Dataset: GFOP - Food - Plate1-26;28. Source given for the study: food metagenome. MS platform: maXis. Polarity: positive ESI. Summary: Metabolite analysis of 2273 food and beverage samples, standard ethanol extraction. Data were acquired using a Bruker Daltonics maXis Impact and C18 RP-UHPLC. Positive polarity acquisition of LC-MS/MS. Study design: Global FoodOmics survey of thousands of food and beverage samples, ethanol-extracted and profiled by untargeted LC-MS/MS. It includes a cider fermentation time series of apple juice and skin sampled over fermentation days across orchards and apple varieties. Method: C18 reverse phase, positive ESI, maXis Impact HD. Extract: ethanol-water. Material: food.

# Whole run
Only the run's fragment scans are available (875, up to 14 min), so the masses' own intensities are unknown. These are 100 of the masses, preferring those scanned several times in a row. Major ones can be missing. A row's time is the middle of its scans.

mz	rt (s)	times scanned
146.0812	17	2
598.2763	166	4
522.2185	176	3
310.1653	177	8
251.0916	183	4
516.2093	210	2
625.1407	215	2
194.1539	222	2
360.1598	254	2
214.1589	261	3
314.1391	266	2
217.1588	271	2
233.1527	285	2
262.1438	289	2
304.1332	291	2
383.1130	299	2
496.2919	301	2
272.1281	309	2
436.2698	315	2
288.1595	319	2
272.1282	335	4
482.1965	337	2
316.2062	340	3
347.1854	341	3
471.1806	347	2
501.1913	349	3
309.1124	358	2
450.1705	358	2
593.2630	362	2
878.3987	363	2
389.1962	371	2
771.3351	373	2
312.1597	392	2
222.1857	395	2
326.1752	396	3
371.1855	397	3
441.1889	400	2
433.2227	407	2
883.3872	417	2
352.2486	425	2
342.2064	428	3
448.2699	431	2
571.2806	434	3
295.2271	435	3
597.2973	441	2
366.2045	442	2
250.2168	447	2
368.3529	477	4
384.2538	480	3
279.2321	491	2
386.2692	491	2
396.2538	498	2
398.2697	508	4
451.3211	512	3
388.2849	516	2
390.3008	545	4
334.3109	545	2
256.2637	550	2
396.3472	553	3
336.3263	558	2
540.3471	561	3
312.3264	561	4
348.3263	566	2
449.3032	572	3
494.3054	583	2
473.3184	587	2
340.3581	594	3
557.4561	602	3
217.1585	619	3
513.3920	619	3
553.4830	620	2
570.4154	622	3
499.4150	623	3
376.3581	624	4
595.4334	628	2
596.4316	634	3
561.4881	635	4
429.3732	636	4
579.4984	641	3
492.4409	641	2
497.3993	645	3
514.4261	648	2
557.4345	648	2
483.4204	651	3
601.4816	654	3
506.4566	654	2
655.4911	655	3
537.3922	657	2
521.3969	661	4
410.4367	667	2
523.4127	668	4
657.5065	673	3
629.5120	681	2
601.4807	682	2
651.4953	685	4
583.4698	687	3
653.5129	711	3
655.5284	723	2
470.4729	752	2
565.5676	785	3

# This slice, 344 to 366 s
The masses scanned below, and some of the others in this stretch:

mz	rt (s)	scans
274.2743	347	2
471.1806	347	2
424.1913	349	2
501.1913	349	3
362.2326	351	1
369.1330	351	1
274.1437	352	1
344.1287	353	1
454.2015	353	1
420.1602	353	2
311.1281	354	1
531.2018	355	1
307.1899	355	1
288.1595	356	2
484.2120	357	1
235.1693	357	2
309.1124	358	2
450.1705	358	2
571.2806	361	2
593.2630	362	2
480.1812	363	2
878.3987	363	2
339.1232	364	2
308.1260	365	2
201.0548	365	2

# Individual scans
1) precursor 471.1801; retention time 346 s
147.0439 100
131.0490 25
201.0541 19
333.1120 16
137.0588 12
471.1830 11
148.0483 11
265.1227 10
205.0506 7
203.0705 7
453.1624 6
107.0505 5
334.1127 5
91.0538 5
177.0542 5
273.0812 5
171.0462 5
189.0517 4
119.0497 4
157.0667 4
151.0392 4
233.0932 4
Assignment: Ion formula probably C29H27O6+.
Peak assignments: 471.1830 = precursor | 333.1120 = C21H17O4+ | 265.1227 = C18H17O2+ | 203.0705 = C12H11O3+ | 201.0541 = C12H9O3+ | 177.0542 = C10H9O3+ | 151.0392 = C8H7O3+ | 147.0439 = C9H7O2+ | 137.0588 = C8H9O2+ | 131.0490 = C9H7O+ | 119.0497 = C8H7O+ | 91.0538 = C7H7+

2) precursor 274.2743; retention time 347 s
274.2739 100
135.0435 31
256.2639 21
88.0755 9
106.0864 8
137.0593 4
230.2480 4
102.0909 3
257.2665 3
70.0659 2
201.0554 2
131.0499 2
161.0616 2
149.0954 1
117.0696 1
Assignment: Ion formula C16H36NO2+; adduct and structure open. Likely class: Fatty Acyls.
Peak assignments: 274.2739 = precursor | 256.2639 = C16H34NO+ (loss of H2O) | 230.2480 = C14H32NO+ (loss of C2H4O)

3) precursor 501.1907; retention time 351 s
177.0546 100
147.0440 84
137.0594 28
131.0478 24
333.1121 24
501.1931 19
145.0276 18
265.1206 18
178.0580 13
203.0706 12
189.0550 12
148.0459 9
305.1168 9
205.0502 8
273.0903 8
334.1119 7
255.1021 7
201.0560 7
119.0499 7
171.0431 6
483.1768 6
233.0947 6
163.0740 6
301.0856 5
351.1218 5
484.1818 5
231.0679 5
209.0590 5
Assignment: C30H29O7+; most likely C30H28O7 as [M+H]+. No structure assigned.
Peak assignments: 501.1931 = precursor | 351.1218 = C21H19O5+ | 333.1121 = C21H17O4+ | 305.1168 = C20H17O3+ | 301.0856 = C20H13O3+ | 273.0903 = C19H13O2+ | 255.1021 = C16H15O3+ | 209.0590 = C14H9O2+ | 205.0502 = C11H9O4+ | 203.0706 = C12H11O3+ | 189.0550 = C11H9O3+ | 177.0546 = C10H9O3+ | 171.0431 = C11H7O2+ | 147.0440 = C9H7O2+ | 145.0276 = C9H5O2+ | 137.0594 = C8H9O2+ | 119.0499 = C8H7O+

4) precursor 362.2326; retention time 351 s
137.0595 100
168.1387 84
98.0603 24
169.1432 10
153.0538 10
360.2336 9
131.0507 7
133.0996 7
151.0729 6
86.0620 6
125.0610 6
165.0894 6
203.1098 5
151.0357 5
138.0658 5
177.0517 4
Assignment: Ion formula C21H32NO4+; adduct and structure open.
Peak assignments: 168.1387 = C10H18NO+ | 153.0538 = C8H9O3+ | 137.0595 = C8H9O2+ | 98.0603 = C5H8NO+

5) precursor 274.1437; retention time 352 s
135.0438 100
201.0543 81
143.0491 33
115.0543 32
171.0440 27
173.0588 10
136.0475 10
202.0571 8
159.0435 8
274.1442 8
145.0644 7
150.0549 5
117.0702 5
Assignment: [M+H]+ of Piperlonguminine (C16H19NO3); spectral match. CC(C)CNC(=O)C=CC=Cc1ccc2c(c1)OCO2.
Peak assignments: 274.1442 = precursor | 201.0543 = C12H9O3+ (piece *C(=O)C=CC=Cc1ccc2c(c1)OCO2) | 173.0588 = C11H9O2+ (piece *C=CC=Cc1ccc2c(c1)OCO2) | 171.0440 = C11H7O2+ | 159.0435 = C10H7O2+ | 150.0549 = C8H8NO2+ | 145.0644 = C10H9O+ | 143.0491 = C10H7O+ | 135.0438 = C8H7O2+ | 117.0702 = C9H9+ | 115.0543 = C9H7+

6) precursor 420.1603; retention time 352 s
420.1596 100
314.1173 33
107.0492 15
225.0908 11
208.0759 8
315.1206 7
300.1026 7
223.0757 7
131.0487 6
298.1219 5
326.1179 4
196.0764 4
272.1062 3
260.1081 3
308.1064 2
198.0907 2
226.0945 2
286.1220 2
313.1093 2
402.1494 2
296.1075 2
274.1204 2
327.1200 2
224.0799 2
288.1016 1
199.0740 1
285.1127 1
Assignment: Likely metal adduct ion.

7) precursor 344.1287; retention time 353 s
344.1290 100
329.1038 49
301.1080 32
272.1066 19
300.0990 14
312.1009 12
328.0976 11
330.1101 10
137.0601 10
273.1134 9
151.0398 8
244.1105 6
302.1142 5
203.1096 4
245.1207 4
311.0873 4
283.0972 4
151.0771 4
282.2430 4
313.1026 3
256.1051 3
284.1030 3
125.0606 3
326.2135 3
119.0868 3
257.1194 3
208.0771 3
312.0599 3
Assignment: C22H18NO3+; most likely C22H17NO3 as [M+H]+. No structure assigned.
Peak assignments: 344.1290 = precursor | 329.1038 = C21H15NO3+• | 328.0976 = C21H14NO3+ (loss of CH4) | 312.1009 = C21H14NO2+ (loss of CH4O) | 272.1066 = C19H14NO+ (loss of C3H4O2) | 151.0398 = C8H7O3+ | 137.0601 = C8H9O2+ | 125.0606 = C7H9O2+

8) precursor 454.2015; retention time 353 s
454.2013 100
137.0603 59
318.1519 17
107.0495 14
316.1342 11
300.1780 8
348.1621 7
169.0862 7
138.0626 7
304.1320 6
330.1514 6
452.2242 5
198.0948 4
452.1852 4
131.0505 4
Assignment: Fragments with one fitting formula: 169.0862 C9H13O3+, 107.0495 C7H7O+.

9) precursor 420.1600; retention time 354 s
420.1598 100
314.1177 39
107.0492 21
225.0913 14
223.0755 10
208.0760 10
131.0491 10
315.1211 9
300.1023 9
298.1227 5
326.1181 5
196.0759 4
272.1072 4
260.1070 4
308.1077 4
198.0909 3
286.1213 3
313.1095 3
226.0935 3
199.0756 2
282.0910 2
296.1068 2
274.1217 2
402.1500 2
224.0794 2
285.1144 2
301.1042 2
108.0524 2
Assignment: Likely metal adduct ion.

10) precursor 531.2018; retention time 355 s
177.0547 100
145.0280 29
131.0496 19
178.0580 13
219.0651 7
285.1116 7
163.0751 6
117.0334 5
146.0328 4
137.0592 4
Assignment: Ion formula C31H31O8+; adduct and structure open.
Peak assignments: 285.1116 = C17H17O4+ | 219.0651 = C12H11O4+ | 177.0547 = C10H9O3+ | 163.0751 = C10H11O2+ | 145.0280 = C9H5O2+ | 137.0592 = C8H9O2+ | 131.0496 = C9H7O+ | 117.0334 = C8H5O+

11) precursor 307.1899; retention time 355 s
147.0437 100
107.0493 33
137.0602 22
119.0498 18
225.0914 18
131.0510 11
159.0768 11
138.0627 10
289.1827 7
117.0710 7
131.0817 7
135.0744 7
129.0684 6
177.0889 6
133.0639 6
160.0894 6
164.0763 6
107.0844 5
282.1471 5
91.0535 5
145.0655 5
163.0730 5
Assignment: Ion formula probably C18H27O4+.
Chance of each structure for C18H26O4 [M+H]+: methyl 3-[4-(8-hydroxyoctoxy)phenyl]prop-2-enoate, COC(=O)C=Cc1ccc(OCCCCCCCCO)cc1, p=10% | not listed, p=90%
Peak assignments: 147.0437 = C9H7O2+ | 145.0655 = C10H9O+ | 137.0602 = C8H9O2+ | 133.0639 = C9H9O+ | 119.0498 = C8H7O+ | 107.0493 = C7H7O+ | 91.0535 = C7H7+

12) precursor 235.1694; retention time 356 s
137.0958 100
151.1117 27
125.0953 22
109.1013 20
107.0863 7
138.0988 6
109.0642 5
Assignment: C15H23O2+; most likely C15H22O2 as [M+H]+. No structure assigned.
Chance of each structure for C15H22O2 [M+H]+: CC(C)=CC(=O)CC(C)C1CCC(C)=CC1=O, p=29% | not listed, p=71%
Peak assignments: 151.1117 = C10H15O+ (loss of C5H8O) | 137.0958 = C9H13O+ (loss of C6H10O) | 125.0953 = C8H13O+ | 109.1013 = C8H13+ | 109.0642 = C7H9O+ | 107.0863 = C8H11+

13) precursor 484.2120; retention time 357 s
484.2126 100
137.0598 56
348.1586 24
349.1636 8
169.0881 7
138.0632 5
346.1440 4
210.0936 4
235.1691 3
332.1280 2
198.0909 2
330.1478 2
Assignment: Fragments with one fitting formula: 137.0598 C8H9O2+. Ranked ion formulas (unconfirmed): C22H34N3O7S+ 0.14.

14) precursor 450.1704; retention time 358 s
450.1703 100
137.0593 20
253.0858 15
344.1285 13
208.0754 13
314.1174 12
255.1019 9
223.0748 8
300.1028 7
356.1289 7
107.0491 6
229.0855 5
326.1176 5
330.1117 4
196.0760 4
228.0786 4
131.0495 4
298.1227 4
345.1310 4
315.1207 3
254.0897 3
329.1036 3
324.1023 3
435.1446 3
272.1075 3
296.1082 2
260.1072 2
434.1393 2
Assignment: Ion formula probably C29H24NO4+.
Peak assignments: 450.1703 = precursor | 434.1393 = C28H20NO4+ (loss of CH4) | 356.1289 = C23H18NO3+ (loss of C6H6O) | 344.1285 = C22H18NO3+ | 330.1117 = C21H16NO3+ | 329.1036 = C21H15NO3+• | 326.1176 = C22H16NO2+ | 324.1023 = C22H14NO2+ | 314.1174 = C21H16NO2+ | 300.1028 = C20H14NO2+ | 298.1227 = C21H16NO+ | 272.1075 = C19H14NO+ | 260.1072 = C18H14NO+ | 255.1019 = C16H15O3+ | 253.0858 = C16H13O3+ | 229.0855 = C14H13O3+ | 228.0786 = C14H12O3+• | 223.0748 = C15H11O2+ | 208.0754 = C14H10NO+ | 196.0760 = C13H10NO+ | 137.0593 = C8H9O2+ | 131.0495 = C9H7O+ | 107.0491 = C7H7O+

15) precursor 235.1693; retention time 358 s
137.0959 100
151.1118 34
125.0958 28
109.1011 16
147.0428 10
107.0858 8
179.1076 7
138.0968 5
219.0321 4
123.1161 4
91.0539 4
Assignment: C15H23O2+; most likely C15H22O2 as [M+H]+. No structure assigned.
Chance of each structure for C15H22O2 [M+H]+: CC(C)=CC(=O)CC(C)C1CCC(C)=CC1=O, p=29% | not listed, p=71%
Peak assignments: 179.1076 = C11H15O2+ (loss of C4H8) | 151.1118 = C10H15O+ (loss of C5H8O) | 137.0959 = C9H13O+ (loss of C6H10O) | 125.0958 = C8H13O+ | 123.1161 = C9H15+ | 109.1011 = C8H13+ | 107.0858 = C8H11+ | 91.0539 = C7H7+

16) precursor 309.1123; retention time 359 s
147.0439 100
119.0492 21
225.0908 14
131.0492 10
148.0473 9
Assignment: Putatively Bisdemethoxycurcumin (C19H16O4, [M+H]+): O=C(C=Cc1ccc(O)cc1)CC(=O)C=Cc1ccc(O)cc1.
Peak assignments: 225.0908 = C15H13O2+ (loss of C4H4O2) | 147.0439 = C9H7O2+ coumaroyl acylium | 131.0492 = C9H7O+ | 119.0492 = C8H7O+ (piece *C=Cc1ccc(O)cc1)

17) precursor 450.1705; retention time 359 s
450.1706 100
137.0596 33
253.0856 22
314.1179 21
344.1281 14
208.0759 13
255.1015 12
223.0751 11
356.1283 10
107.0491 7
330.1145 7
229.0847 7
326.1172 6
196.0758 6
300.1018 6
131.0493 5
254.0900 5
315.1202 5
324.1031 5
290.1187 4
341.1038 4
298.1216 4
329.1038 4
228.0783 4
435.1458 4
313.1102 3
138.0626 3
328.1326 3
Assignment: Ion formula probably C29H24NO4+.
Peak assignments: 450.1706 = precursor | 435.1458 = C28H21NO4+• | 356.1283 = C23H18NO3+ (loss of C6H6O) | 344.1281 = C22H18NO3+ | 341.1038 = C22H15NO3+• | 329.1038 = C21H15NO3+• | 328.1326 = C22H18NO2+ | 326.1172 = C22H16NO2+ | 314.1179 = C21H16NO2+ | 313.1102 = C21H15NO2+• | 300.1018 = C20H14NO2+ | 298.1216 = C21H16NO+ | 255.1015 = C16H15O3+ | 253.0856 = C16H13O3+ | 228.0783 = C14H12O3+• | 223.0751 = C15H11O2+ | 208.0759 = C14H10NO+ | 196.0758 = C13H10NO+ | 137.0596 = C8H9O2+ | 131.0493 = C9H7O+ | 107.0491 = C7H7O+

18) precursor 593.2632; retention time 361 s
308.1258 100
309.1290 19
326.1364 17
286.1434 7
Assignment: Ion formula C34H38N2NaO6+; adduct and structure open.
Peak assignments: 326.1364 = C17H21NNaO4+ | 308.1258 = C17H19NNaO3+ | 286.1434 = C17H20NO3+

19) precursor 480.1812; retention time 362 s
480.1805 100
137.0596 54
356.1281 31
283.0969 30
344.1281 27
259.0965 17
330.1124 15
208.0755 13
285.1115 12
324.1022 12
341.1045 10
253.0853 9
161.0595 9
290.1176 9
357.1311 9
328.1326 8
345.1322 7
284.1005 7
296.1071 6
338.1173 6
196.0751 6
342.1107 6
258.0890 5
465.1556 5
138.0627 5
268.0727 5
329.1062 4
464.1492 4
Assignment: Likely metal adduct ion.

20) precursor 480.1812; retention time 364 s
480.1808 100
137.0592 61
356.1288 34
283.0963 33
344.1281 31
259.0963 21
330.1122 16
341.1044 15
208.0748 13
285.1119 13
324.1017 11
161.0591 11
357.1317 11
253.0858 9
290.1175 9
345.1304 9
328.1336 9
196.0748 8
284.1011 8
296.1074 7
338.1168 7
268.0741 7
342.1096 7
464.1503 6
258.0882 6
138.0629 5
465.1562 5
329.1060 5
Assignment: Likely metal adduct ion.

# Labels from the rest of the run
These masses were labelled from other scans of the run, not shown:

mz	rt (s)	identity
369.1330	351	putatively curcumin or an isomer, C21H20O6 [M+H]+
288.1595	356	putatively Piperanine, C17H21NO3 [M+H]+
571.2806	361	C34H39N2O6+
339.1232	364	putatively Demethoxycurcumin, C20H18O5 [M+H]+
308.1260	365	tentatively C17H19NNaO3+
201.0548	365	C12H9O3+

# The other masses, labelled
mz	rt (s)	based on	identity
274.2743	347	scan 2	C16H36NO2+
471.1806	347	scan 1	tentatively C29H27O6+
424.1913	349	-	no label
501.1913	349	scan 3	probably C30H28O7 [M+H]+
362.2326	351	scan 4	C21H32NO4+
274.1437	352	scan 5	putatively Piperlonguminine, C16H19NO3 [M+H]+
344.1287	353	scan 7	probably C22H17NO3 [M+H]+
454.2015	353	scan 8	no label
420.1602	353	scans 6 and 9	probably a metal adduct ion
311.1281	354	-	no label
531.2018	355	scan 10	C31H31O8+
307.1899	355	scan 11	tentatively C18H27O4+
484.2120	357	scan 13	no label
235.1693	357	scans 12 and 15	probably C15H22O2 [M+H]+
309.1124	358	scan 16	putatively Bisdemethoxycurcumin, C19H16O4 [M+H]+
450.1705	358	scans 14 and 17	tentatively C29H24NO4+
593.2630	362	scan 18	C34H38N2NaO6+
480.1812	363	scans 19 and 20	probably a metal adduct ion
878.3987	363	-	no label